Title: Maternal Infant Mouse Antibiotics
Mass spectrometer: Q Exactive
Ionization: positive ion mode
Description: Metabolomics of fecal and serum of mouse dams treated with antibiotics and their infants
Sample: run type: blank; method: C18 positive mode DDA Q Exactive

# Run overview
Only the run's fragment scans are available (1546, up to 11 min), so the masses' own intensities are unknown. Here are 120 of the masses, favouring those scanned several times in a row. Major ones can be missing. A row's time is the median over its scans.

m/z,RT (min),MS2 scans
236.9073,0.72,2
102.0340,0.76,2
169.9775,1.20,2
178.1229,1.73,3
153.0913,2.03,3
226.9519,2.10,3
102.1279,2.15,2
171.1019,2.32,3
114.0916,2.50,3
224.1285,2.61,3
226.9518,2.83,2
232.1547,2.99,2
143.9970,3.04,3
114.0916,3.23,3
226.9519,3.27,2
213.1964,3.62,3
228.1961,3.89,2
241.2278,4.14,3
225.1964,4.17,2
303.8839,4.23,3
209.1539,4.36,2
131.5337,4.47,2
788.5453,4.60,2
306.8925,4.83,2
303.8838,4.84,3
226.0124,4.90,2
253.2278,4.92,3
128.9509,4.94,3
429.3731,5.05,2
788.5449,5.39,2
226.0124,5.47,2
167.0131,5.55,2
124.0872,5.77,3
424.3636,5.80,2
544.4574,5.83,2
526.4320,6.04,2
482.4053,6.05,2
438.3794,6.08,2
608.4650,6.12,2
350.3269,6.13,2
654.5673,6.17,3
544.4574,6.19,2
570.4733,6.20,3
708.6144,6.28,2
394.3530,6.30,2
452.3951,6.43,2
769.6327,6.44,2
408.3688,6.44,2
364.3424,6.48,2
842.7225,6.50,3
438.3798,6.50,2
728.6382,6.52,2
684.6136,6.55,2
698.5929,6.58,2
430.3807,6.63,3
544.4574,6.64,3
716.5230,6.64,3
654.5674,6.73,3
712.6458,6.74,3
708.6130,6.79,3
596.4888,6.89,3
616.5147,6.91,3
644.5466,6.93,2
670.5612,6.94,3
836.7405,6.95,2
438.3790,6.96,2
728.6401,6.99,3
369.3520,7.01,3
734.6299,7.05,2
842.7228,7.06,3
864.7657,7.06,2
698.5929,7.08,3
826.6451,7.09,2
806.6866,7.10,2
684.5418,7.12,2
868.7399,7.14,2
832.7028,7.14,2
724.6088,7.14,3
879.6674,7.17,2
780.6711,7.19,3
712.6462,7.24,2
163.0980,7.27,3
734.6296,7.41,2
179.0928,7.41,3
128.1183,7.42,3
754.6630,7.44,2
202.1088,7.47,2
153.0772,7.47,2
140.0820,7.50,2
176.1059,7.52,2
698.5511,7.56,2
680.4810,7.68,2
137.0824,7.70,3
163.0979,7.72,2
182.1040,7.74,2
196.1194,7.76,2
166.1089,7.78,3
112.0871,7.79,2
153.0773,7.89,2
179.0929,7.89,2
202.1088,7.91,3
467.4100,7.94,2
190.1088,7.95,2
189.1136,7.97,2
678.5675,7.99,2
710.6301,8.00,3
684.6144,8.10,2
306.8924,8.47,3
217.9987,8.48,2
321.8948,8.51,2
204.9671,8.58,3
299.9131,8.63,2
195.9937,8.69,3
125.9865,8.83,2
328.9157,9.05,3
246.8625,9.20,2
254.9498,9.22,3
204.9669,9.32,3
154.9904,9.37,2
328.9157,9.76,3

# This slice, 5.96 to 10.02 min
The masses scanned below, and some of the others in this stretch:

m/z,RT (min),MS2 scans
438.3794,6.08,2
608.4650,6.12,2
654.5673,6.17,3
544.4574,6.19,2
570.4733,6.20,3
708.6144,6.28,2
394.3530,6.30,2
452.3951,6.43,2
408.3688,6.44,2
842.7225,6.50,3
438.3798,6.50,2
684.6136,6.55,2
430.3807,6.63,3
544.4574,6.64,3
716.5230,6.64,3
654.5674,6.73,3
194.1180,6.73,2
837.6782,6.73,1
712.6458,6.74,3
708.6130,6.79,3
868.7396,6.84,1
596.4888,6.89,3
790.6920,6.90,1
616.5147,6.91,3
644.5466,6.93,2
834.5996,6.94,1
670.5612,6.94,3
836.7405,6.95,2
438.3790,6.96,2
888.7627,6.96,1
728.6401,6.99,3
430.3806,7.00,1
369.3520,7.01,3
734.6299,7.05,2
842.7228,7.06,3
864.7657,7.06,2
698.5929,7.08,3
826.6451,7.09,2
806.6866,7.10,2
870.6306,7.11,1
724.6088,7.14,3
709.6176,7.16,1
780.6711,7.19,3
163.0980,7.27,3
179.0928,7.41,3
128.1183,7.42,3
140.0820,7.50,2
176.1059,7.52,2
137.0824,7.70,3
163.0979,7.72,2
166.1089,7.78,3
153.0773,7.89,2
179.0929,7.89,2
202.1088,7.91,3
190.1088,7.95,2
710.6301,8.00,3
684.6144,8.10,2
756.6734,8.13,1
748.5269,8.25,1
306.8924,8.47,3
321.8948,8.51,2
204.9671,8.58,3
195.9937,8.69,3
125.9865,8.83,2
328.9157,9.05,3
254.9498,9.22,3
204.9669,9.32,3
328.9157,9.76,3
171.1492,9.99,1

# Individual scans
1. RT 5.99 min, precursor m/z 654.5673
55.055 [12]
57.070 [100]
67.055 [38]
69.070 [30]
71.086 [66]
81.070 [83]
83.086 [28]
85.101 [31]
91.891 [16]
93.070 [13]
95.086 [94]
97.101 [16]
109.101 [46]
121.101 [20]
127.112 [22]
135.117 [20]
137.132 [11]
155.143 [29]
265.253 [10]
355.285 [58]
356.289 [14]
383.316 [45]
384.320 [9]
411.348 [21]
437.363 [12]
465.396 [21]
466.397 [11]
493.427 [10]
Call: Level 3: TG 36:1 | C39H72O6 | [M+NH4]+.
Fragment ions: 493.427 = C31H57O4+ (C8H19NO2 lost) | 465.396 = C29H53O4+ (C10H23NO2 lost) | 437.363 = C27H49O4+ | 411.348 = C25H47O4+ | 383.316 = C23H43O4+ | 355.285 = C21H39O4+ | 265.253 = C18H33O+ | 155.143 = C10H19O+ | 137.132 = C10H17+ | 135.117 = C10H15+ | 127.112 = C8H15O+ | 121.101 = C9H13+ | 109.101 = C8H13+ | 97.101 = C7H13+ | 95.086 = C7H11+ | 93.070 = C7H9+ | 85.101 = C6H13+ | 83.086 = C6H11+ | 81.070 = C6H9+ | 71.086 = C5H11+ | 69.070 = C5H9+ | 67.055 = C5H7+ | 57.070 = C4H9+ | 55.055 = C4H7+

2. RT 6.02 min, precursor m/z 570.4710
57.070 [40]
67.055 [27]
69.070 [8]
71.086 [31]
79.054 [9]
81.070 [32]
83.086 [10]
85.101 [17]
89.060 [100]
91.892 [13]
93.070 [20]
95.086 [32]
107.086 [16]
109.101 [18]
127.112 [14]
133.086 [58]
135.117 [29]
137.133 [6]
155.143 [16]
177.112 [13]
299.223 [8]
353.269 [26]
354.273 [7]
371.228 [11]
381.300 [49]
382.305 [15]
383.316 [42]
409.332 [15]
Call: triacylglycerol; TG 30:1; C33H60O6; [M+NH4]+. Sum composition; the individual chains are not resolved.
Fragment ions: 409.332 = C25H45O4+ (C8H19NO2 lost) | 383.316 = C23H43O4+ (C10H21NO2 lost) | 381.300 = C23H41O4+ (C10H23NO2 lost) | 353.269 = C21H37O4+ | 299.223 = C17H31O4+ | 155.143 = C10H19O+ | 137.133 = C10H17+ | 135.117 = C10H15+ | 127.112 = C8H15O+ | 109.101 = C8H13+ | 107.086 = C8H11+ | 95.086 = C7H11+ | 93.070 = C7H9+ | 85.101 = C6H13+ | 83.086 = C6H11+ | 81.070 = C6H9+ | 79.054 = C6H7+ | 71.086 = C5H11+ | 69.070 = C5H9+ | 67.055 = C5H7+ | 57.070 = C4H9+

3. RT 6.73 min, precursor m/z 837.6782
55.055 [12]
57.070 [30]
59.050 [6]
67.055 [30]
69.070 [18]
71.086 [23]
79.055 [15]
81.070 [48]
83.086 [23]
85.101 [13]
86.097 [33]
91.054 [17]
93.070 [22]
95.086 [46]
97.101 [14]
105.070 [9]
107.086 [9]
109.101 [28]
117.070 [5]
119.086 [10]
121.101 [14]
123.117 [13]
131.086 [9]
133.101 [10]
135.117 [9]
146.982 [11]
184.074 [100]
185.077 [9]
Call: By mass alone: 135.117 C10H15+, 133.101 C10H13+, 131.086 C10H11+, 123.117 C9H15+, 121.101 C9H13+, 119.086 C9H11+, 117.070 C9H9+, 109.101 C8H13+, 107.086 C8H11+, 105.070 C8H9+, 97.101 C7H13+, 95.086 C7H11+, 93.070 C7H9+, 91.054 C7H7+, 86.097 C5H12N+, 85.101 C6H13+, 83.086 C6H11+, 81.070 C6H9+, 79.055 C6H7+, 71.086 C5H11+, 69.070 C5H9+, 67.055 C5H7+, 59.050 C3H7O+, 57.070 C4H9+, 55.055 C4H7+.

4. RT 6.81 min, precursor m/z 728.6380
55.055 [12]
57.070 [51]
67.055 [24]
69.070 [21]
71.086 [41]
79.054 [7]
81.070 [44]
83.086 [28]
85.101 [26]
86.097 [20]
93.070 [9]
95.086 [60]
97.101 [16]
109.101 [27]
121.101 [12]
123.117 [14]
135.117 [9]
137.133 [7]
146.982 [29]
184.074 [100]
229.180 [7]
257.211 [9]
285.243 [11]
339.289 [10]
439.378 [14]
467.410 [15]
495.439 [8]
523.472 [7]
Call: By mass alone: 137.133 C10H17+, 135.117 C10H15+, 123.117 C9H15+, 121.101 C9H13+, 109.101 C8H13+, 97.101 C7H13+, 95.086 C7H11+, 93.070 C7H9+, 86.097 C5H12N+, 85.101 C6H13+, 83.086 C6H11+, 81.070 C6H9+, 79.054 C6H7+, 71.086 C5H11+, 69.070 C5H9+, 67.055 C5H7+, 57.070 C4H9+, 55.055 C4H7+.

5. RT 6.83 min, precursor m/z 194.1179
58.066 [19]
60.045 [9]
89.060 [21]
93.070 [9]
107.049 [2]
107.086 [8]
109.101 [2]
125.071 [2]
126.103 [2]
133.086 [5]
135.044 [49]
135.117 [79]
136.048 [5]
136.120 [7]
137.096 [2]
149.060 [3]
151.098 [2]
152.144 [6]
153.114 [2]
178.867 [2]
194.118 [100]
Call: Ion formula probably C11H16NO2+. (p = 0.80).
Fragment ions: 194.118 = precursor | 135.117 = C10H15+ (CHNO2 lost) | 135.044 = C8H7O2+ (C3H9N lost) | 107.086 = C8H11+ (C3H5NO2 lost) | 93.070 = C7H9+ (C4H7NO2 lost) | 60.045 = C2H6NO+ (C9H10O lost) | 58.066 = C3H8N+ (C8H8O2 lost)

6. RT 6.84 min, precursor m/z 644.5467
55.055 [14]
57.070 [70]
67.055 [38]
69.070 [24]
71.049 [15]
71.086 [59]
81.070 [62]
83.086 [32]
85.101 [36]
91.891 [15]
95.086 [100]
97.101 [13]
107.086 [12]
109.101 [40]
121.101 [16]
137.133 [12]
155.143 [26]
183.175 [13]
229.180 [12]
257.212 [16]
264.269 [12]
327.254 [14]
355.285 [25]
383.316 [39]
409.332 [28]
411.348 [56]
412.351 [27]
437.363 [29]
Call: Ion formula probably C37H74NO7+.
Fragment ions: 411.348 = C25H47O4+ | 383.316 = C23H43O4+ | 355.285 = C21H39O4+ | 327.254 = C19H35O4+ | 264.269 = C18H34N+ | 257.212 = C15H29O3+ | 229.180 = C13H25O3+ | 183.175 = C12H23O+ | 155.143 = C10H19O+ | 137.133 = C10H17+ | 121.101 = C9H13+ | 109.101 = C8H13+ | 107.086 = C8H11+ | 97.101 = C7H13+ | 95.086 = C7H11+ | 85.101 = C6H13+ | 83.086 = C6H11+ | 81.070 = C6H9+ | 71.086 = C5H11+ | 71.049 = C4H7O+ | 69.070 = C5H9+ | 67.055 = C5H7+ | 57.070 = C4H9+ | 55.055 = C4H7+

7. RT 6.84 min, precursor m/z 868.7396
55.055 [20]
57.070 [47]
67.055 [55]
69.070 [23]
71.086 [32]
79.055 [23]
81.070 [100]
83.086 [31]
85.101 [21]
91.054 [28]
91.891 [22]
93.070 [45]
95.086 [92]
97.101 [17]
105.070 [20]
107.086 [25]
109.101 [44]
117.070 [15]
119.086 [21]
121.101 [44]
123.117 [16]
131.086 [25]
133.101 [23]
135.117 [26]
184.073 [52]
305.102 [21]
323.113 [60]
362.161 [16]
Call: By mass alone: 135.117 C10H15+, 133.101 C10H13+, 131.086 C10H11+, 123.117 C9H15+, 121.101 C9H13+, 119.086 C9H11+, 117.070 C9H9+, 109.101 C8H13+, 107.086 C8H11+, 105.070 C8H9+, 97.101 C7H13+, 95.086 C7H11+, 93.070 C7H9+, 91.054 C7H7+, 85.101 C6H13+, 83.086 C6H11+, 81.070 C6H9+, 79.055 C6H7+, 71.086 C5H11+, 69.070 C5H9+, 67.055 C5H7+, 57.070 C4H9+, 55.055 C4H7+.

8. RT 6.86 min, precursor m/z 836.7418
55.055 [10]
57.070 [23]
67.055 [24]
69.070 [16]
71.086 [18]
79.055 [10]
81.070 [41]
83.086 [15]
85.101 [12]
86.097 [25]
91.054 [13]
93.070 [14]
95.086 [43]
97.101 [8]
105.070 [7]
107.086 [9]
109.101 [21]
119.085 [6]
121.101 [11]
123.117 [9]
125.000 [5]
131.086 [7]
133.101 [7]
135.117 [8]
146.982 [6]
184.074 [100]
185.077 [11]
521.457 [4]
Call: By mass alone: 135.117 C10H15+, 133.101 C10H13+, 131.086 C10H11+, 123.117 C9H15+, 121.101 C9H13+, 119.085 C9H11+, 109.101 C8H13+, 107.086 C8H11+, 105.070 C8H9+, 97.101 C7H13+, 95.086 C7H11+, 93.070 C7H9+, 91.054 C7H7+, 86.097 C5H12N+, 85.101 C6H13+, 83.086 C6H11+, 81.070 C6H9+, 79.055 C6H7+, 71.086 C5H11+, 69.070 C5H9+, 67.055 C5H7+, 57.070 C4H9+, 55.055 C4H7+.

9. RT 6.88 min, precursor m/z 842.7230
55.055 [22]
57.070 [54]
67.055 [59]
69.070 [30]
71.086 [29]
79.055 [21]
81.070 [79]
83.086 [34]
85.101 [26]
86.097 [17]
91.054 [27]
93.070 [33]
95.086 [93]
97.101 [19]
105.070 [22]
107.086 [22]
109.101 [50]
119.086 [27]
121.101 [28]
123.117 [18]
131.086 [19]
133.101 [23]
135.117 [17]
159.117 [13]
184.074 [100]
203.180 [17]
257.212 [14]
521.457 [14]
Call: By mass alone: 159.117 C12H15+, 135.117 C10H15+, 133.101 C10H13+, 131.086 C10H11+, 123.117 C9H15+, 121.101 C9H13+, 119.086 C9H11+, 109.101 C8H13+, 107.086 C8H11+, 105.070 C8H9+, 97.101 C7H13+, 95.086 C7H11+, 93.070 C7H9+, 91.054 C7H7+, 86.097 C5H12N+, 85.101 C6H13+, 83.086 C6H11+, 81.070 C6H9+, 79.055 C6H7+, 71.086 C5H11+, 69.070 C5H9+, 67.055 C5H7+, 57.070 C4H9+, 55.055 C4H7+.

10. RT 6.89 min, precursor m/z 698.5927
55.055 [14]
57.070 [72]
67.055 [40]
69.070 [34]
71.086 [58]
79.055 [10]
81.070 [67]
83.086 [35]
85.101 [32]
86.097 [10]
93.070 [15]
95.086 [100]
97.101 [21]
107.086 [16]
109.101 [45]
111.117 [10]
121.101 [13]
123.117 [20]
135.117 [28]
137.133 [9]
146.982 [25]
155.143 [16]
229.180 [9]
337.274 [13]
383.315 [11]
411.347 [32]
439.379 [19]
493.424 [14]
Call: Ion formula probably C41H80NO7+.
Fragment ions: 439.379 = C27H51O4+ | 411.347 = C25H47O4+ | 383.315 = C23H43O4+ | 337.274 = C21H37O3+ | 229.180 = C13H25O3+ | 155.143 = C10H19O+ | 137.133 = C10H17+ | 135.117 = C10H15+ | 123.117 = C9H15+ | 121.101 = C9H13+ | 111.117 = C8H15+ | 109.101 = C8H13+ | 107.086 = C8H11+ | 97.101 = C7H13+ | 95.086 = C7H11+ | 93.070 = C7H9+ | 85.101 = C6H13+ | 83.086 = C6H11+ | 81.070 = C6H9+ | 79.055 = C6H7+ | 71.086 = C5H11+ | 69.070 = C5H9+ | 67.055 = C5H7+ | 57.070 = C4H9+ | 55.055 = C4H7+

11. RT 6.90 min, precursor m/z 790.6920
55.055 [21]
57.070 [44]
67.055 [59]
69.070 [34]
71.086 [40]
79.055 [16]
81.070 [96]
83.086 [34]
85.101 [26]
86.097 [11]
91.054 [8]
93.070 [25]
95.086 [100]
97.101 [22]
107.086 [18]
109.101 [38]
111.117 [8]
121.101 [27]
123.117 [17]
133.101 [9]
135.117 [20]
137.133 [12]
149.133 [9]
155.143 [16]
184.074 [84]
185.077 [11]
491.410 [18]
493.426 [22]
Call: By mass alone: 155.143 C10H19O+, 149.133 C11H17+, 137.133 C10H17+, 135.117 C10H15+, 133.101 C10H13+, 123.117 C9H15+, 121.101 C9H13+, 111.117 C8H15+, 109.101 C8H13+, 107.086 C8H11+, 97.101 C7H13+, 95.086 C7H11+, 93.070 C7H9+, 91.054 C7H7+, 86.097 C5H12N+, 85.101 C6H13+, 83.086 C6H11+, 81.070 C6H9+, 79.055 C6H7+, 71.086 C5H11+, 69.070 C5H9+, 67.055 C5H7+, 57.070 C4H9+, 55.055 C4H7+.

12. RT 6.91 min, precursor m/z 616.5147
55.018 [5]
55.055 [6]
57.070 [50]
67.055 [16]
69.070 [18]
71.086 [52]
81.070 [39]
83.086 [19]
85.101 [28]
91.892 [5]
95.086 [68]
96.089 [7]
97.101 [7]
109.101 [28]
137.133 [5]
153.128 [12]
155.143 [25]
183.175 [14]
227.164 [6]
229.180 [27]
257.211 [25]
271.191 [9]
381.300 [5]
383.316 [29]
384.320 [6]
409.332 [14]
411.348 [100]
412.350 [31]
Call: Ion formula probably C35H70NO7+.
Fragment ions: 411.348 = C25H47O4+ | 383.316 = C23H43O4+ | 271.191 = C15H27O4+ | 257.211 = C15H29O3+ | 229.180 = C13H25O3+ | 227.164 = C13H23O3+ | 183.175 = C12H23O+ | 155.143 = C10H19O+ | 153.128 = C10H17O+ | 137.133 = C10H17+ | 109.101 = C8H13+ | 97.101 = C7H13+ | 95.086 = C7H11+ | 85.101 = C6H13+ | 83.086 = C6H11+ | 81.070 = C6H9+ | 71.086 = C5H11+ | 69.070 = C5H9+ | 67.055 = C5H7+ | 57.070 = C4H9+ | 55.055 = C4H7+ | 55.018 = C3H3O+

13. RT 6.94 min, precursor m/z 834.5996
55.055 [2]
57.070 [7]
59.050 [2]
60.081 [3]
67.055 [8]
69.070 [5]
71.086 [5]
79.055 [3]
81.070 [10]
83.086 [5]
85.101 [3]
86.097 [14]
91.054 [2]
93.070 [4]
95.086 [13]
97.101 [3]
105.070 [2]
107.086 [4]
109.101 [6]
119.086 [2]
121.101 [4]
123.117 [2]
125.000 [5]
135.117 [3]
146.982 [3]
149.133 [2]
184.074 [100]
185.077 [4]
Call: Likely formula C48H84NO8P ([M+H]+, ion C48H85NO8P+). (p = 0.85). Likely class: Glycerophospholipids.
Fragment ions: 184.074 = C5H15NO4P+ | 125.000 = C2H6O4P+ | 121.101 = C9H13+ | 109.101 = C8H13+ | 95.086 = C7H11+ | 93.070 = C7H9+ | 86.097 = C5H12N+ | 83.086 = C6H11+ | 81.070 = C6H9+ | 71.086 = C5H11+ | 69.070 = C5H9+ | 67.055 = C5H7+ | 57.070 = C4H9+

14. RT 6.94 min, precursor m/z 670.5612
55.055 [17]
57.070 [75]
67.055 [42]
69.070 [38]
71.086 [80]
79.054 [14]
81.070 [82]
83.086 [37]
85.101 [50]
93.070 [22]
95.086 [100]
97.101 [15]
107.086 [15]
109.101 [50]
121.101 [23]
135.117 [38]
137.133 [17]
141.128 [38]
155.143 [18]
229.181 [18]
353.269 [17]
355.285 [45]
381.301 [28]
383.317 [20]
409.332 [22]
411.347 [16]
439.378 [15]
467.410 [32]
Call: Ion formula probably C39H76NO7+.
Fragment ions: 467.410 = C29H55O4+ | 439.378 = C27H51O4+ | 411.347 = C25H47O4+ | 409.332 = C25H45O4+ | 383.317 = C23H43O4+ | 381.301 = C23H41O4+ | 355.285 = C21H39O4+ | 353.269 = C21H37O4+ | 229.181 = C13H25O3+ | 155.143 = C10H19O+ | 141.128 = C9H17O+ | 137.133 = C10H17+ | 135.117 = C10H15+ | 121.101 = C9H13+ | 109.101 = C8H13+ | 107.086 = C8H11+ | 97.101 = C7H13+ | 95.086 = C7H11+ | 93.070 = C7H9+ | 85.101 = C6H13+ | 83.086 = C6H11+ | 81.070 = C6H9+ | 79.054 = C6H7+ | 71.086 = C5H11+ | 69.070 = C5H9+ | 67.055 = C5H7+ | 57.070 = C4H9+ | 55.055 = C4H7+

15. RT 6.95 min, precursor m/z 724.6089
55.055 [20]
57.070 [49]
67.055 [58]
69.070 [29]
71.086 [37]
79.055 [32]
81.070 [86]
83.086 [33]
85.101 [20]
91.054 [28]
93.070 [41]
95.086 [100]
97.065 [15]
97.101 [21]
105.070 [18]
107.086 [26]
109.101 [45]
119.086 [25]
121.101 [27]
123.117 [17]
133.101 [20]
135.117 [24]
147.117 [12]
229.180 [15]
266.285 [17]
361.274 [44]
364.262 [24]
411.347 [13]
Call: Ion formula probably C43H82NO7+.
Fragment ions: 411.347 = C25H47O4+ | 364.262 = C22H36O4+• | 361.274 = C23H37O3+ | 266.285 = C18H36N+ | 229.180 = C13H25O3+ | 147.117 = C11H15+ | 135.117 = C10H15+ | 133.101 = C10H13+ | 123.117 = C9H15+ | 121.101 = C9H13+ | 119.086 = C9H11+ | 109.101 = C8H13+ | 107.086 = C8H11+ | 105.070 = C8H9+ | 97.101 = C7H13+ | 97.065 = C6H9O+ | 95.086 = C7H11+ | 93.070 = C7H9+ | 91.054 = C7H7+ | 85.101 = C6H13+ | 83.086 = C6H11+ | 81.070 = C6H9+ | 79.055 = C6H7+ | 71.086 = C5H11+ | 69.070 = C5H9+ | 67.055 = C5H7+ | 57.070 = C4H9+ | 55.055 = C4H7+

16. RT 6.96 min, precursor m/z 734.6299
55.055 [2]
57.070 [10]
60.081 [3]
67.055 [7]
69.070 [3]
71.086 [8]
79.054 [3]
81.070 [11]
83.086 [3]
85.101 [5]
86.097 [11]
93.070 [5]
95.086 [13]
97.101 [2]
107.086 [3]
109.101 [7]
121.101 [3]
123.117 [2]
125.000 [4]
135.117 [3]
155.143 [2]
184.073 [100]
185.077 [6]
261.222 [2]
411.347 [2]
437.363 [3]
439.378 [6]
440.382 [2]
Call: By mass alone: 109.101 C8H13+, 95.086 C7H11+, 86.097 C5H12N+, 81.070 C6H9+, 71.086 C5H11+, 67.055 C5H7+, 57.070 C4H9+.

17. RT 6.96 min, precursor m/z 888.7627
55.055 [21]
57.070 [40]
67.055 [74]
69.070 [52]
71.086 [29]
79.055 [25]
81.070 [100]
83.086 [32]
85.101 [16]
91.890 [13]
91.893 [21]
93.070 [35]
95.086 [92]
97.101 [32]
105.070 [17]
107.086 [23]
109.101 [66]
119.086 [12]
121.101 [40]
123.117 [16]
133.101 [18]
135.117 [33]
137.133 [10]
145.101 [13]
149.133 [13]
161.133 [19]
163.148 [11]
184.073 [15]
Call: Likely formula C55H98O7 ([M+NH4]+, ion C55H102NO7+). (p = 0.84). Likely class: Glycerolipids.
Fragment ions: 163.148 = C12H19+ | 161.133 = C12H17+ | 149.133 = C11H17+ | 145.101 = C11H13+ | 137.133 = C10H17+ | 135.117 = C10H15+ | 133.101 = C10H13+ | 123.117 = C9H15+ | 121.101 = C9H13+ | 119.086 = C9H11+ | 109.101 = C8H13+ | 107.086 = C8H11+ | 105.070 = C8H9+ | 97.101 = C7H13+ | 95.086 = C7H11+ | 93.070 = C7H9+ | 85.101 = C6H13+ | 83.086 = C6H11+ | 81.070 = C6H9+ | 79.055 = C6H7+ | 71.086 = C5H11+ | 69.070 = C5H9+ | 67.055 = C5H7+ | 57.070 = C4H9+ | 55.055 = C4H7+

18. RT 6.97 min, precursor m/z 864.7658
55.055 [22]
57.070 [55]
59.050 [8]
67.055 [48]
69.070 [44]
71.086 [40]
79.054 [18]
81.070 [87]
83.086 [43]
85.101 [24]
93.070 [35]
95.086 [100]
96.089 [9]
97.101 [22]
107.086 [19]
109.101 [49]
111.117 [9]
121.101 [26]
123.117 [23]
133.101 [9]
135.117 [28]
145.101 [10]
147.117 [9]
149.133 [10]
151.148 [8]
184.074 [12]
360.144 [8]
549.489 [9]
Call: Ion formula probably C53H102NO7+.
Fragment ions: 549.489 = C35H65O4+ | 151.148 = C11H19+ | 149.133 = C11H17+ | 147.117 = C11H15+ | 145.101 = C11H13+ | 135.117 = C10H15+ | 133.101 = C10H13+ | 123.117 = C9H15+ | 121.101 = C9H13+ | 111.117 = C8H15+ | 109.101 = C8H13+ | 107.086 = C8H11+ | 97.101 = C7H13+ | 95.086 = C7H11+ | 93.070 = C7H9+ | 85.101 = C6H13+ | 83.086 = C6H11+ | 81.070 = C6H9+ | 79.054 = C6H7+ | 71.086 = C5H11+ | 69.070 = C5H9+ | 67.055 = C5H7+ | 59.050 = C3H7O+ | 57.070 = C4H9+ | 55.055 = C4H7+

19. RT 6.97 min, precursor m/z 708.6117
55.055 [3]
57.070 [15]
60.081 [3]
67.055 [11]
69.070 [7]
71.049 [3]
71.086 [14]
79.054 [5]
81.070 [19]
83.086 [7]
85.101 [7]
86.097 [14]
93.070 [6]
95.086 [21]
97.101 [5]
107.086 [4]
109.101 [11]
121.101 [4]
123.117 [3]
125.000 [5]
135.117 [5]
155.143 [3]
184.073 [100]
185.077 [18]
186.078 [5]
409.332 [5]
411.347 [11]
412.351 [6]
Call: By mass alone: 109.101 C8H13+, 97.101 C7H13+, 95.086 C7H11+, 93.070 C7H9+, 86.097 C5H12N+, 85.101 C6H13+, 83.086 C6H11+, 81.070 C6H9+, 79.054 C6H7+, 71.086 C5H11+, 69.070 C5H9+, 67.055 C5H7+, 57.070 C4H9+.

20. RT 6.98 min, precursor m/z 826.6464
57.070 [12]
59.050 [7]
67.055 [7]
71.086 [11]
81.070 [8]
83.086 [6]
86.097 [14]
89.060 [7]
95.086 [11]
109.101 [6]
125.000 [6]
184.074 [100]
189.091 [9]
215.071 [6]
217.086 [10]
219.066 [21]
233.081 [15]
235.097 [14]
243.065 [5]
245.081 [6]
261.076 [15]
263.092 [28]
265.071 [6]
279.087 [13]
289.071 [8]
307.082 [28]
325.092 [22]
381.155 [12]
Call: By mass alone: 109.101 C8H13+, 95.086 C7H11+, 89.060 C4H9O2+, 86.097 C5H12N+, 83.086 C6H11+, 81.070 C6H9+, 71.086 C5H11+, 67.055 C5H7+, 59.050 C3H7O+, 57.070 C4H9+.

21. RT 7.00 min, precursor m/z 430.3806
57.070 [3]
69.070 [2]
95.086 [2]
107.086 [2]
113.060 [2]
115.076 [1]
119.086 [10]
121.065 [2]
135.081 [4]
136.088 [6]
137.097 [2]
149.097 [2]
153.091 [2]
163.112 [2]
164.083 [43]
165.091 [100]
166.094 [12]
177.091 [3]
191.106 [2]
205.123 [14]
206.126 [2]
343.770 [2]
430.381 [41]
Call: By mass alone: 119.086 C9H11+. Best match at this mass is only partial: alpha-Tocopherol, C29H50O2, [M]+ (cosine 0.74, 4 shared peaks).

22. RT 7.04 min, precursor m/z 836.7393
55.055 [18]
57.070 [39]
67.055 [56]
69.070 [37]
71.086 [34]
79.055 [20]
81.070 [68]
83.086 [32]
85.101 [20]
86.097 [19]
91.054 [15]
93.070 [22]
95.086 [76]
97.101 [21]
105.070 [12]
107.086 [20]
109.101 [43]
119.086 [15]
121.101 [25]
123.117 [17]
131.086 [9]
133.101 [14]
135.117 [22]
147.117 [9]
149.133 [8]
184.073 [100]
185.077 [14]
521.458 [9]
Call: By mass alone: 149.133 C11H17+, 147.117 C11H15+, 135.117 C10H15+, 133.101 C10H13+, 131.086 C10H11+, 123.117 C9H15+, 121.101 C9H13+, 119.086 C9H11+, 109.101 C8H13+, 107.086 C8H11+, 105.070 C8H9+, 97.101 C7H13+, 95.086 C7H11+, 93.070 C7H9+, 91.054 C7H7+, 86.097 C5H12N+, 85.101 C6H13+, 83.086 C6H11+, 81.070 C6H9+, 79.055 C6H7+, 71.086 C5H11+, 69.070 C5H9+, 67.055 C5H7+, 57.070 C4H9+, 55.055 C4H7+.

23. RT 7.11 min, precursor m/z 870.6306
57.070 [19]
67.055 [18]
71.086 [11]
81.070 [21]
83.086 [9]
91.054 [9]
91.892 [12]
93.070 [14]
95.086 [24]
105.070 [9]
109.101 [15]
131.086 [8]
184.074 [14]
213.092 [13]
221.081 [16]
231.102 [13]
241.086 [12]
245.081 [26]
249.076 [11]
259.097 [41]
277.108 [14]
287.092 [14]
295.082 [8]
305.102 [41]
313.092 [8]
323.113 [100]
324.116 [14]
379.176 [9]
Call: By mass alone: 131.086 C10H11+, 109.101 C8H13+, 105.070 C8H9+, 95.086 C7H11+, 93.070 C7H9+, 91.054 C7H7+, 83.086 C6H11+, 81.070 C6H9+, 71.086 C5H11+, 67.055 C5H7+, 57.070 C4H9+.

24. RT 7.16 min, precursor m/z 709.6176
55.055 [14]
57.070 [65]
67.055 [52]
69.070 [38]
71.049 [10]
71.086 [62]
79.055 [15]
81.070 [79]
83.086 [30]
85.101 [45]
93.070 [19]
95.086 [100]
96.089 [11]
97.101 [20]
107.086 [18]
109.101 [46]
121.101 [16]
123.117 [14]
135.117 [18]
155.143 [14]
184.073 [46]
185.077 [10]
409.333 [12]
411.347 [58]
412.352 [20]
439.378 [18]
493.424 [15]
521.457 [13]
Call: By mass alone: 155.143 C10H19O+, 135.117 C10H15+, 123.117 C9H15+, 121.101 C9H13+, 109.101 C8H13+, 107.086 C8H11+, 97.101 C7H13+, 95.086 C7H11+, 93.070 C7H9+, 85.101 C6H13+, 83.086 C6H11+, 81.070 C6H9+, 79.055 C6H7+, 71.086 C5H11+, 71.049 C4H7O+, 69.070 C5H9+, 67.055 C5H7+, 57.070 C4H9+, 55.055 C4H7+.

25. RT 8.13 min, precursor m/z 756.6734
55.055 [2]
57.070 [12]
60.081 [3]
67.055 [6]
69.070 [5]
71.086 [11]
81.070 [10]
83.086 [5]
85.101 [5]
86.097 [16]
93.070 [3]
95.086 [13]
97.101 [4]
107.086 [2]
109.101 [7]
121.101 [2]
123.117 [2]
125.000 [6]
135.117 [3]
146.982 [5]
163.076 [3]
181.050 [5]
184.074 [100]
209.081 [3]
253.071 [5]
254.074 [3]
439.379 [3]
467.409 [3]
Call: By mass alone: 109.101 C8H13+, 95.086 C7H11+, 86.097 C5H12N+, 83.086 C6H11+, 81.070 C6H9+, 71.086 C5H11+, 67.055 C5H7+, 57.070 C4H9+.

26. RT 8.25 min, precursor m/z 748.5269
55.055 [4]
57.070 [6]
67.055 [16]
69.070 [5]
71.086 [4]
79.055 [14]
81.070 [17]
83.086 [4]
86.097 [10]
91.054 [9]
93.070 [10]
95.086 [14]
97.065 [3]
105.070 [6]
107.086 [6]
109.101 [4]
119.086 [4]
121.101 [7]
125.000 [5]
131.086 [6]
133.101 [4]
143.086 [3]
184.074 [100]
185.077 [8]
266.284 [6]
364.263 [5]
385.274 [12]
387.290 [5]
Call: Ion formula probably C43H75NO7P+. (p = 0.79). Likely class: Glycerophospholipids.
Fragment ions: 387.290 = C25H39O3+ | 385.274 = C25H37O3+ | 266.284 = C18H36N+ | 184.074 = C5H15NO4P+ | 133.101 = C10H13+ | 131.086 = C10H11+ | 125.000 = C2H6O4P+ | 121.101 = C9H13+ | 119.086 = C9H11+ | 109.101 = C8H13+ | 107.086 = C8H11+ | 105.070 = C8H9+ | 95.086 = C7H11+ | 93.070 = C7H9+ | 91.054 = C7H7+ | 86.097 = C5H12N+ | 83.086 = C6H11+ | 81.070 = C6H9+ | 79.055 = C6H7+ | 71.086 = C5H11+ | 69.070 = C5H9+ | 67.055 = C5H7+ | 57.070 = C4H9+

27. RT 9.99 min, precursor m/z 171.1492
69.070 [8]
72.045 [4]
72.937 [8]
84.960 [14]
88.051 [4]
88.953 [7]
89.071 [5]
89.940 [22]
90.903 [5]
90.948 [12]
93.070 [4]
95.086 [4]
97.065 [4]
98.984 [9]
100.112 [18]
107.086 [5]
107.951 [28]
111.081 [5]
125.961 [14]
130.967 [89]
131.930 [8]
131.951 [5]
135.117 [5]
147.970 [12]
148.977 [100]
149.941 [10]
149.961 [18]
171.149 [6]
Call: Ion formula probably C9H19N2O+. Some main peaks are unassigned, so the spectrum may be mixed.

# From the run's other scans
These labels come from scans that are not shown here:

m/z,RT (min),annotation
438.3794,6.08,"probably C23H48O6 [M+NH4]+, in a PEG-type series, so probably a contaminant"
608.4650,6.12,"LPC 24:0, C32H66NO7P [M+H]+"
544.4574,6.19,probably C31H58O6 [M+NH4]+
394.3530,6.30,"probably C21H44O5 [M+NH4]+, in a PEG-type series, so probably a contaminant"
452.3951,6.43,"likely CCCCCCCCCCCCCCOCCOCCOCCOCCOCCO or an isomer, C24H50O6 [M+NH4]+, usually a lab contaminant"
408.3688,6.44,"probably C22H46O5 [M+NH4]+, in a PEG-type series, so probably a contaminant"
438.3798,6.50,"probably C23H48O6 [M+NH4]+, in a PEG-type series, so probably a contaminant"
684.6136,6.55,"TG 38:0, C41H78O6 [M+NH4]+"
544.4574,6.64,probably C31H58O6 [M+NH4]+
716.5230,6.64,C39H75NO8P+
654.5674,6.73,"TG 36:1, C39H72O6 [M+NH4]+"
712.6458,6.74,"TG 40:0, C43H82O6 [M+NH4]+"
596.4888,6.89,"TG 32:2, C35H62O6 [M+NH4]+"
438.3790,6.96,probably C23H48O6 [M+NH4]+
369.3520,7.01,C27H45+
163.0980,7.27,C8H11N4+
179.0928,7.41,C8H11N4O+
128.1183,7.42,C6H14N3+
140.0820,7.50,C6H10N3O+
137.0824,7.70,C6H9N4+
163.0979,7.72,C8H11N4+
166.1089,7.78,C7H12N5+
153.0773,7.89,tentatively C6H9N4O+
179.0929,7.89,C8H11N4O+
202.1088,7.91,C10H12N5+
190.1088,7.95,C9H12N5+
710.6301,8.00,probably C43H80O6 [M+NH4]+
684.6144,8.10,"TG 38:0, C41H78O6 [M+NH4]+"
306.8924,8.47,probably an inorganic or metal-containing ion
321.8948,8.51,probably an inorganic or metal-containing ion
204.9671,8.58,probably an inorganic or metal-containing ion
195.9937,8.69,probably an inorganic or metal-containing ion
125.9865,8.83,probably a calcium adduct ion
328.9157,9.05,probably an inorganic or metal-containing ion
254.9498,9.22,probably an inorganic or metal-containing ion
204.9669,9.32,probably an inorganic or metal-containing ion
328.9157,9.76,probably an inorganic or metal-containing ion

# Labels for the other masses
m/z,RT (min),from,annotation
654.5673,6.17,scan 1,"TG 36:1, C39H72O6 [M+NH4]+"
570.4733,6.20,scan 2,"TG 30:1, C33H60O6 [M+NH4]+"
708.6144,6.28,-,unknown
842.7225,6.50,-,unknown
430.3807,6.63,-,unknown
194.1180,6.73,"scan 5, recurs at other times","tentatively C11H16NO2+ (perhaps background, or a peak's tail)"
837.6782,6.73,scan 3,unknown
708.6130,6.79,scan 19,unknown
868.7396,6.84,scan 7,unknown
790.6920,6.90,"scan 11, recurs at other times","unknown (perhaps background, or a peak's tail)"
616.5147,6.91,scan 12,tentatively C35H70NO7+
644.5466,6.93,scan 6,tentatively C37H74NO7+
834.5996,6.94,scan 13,probably C48H84NO8P [M+H]+
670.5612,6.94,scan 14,tentatively C39H76NO7+
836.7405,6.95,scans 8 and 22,unknown
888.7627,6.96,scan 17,probably C55H98O7 [M+NH4]+
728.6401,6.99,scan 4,unknown
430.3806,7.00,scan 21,unknown
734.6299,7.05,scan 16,unknown
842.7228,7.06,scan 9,unknown
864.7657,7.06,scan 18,tentatively C53H102NO7+
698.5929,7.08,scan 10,tentatively C41H80NO7+
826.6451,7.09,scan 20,unknown
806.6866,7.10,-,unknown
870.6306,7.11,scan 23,unknown
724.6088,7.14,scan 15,tentatively C43H82NO7+
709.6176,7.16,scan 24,unknown
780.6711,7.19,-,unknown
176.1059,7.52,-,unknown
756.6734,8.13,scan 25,unknown
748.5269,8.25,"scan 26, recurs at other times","tentatively C43H75NO7P+ (perhaps background, or a peak's tail)"
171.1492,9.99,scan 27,tentatively C9H19N2O+ (the spectrum may be mixed)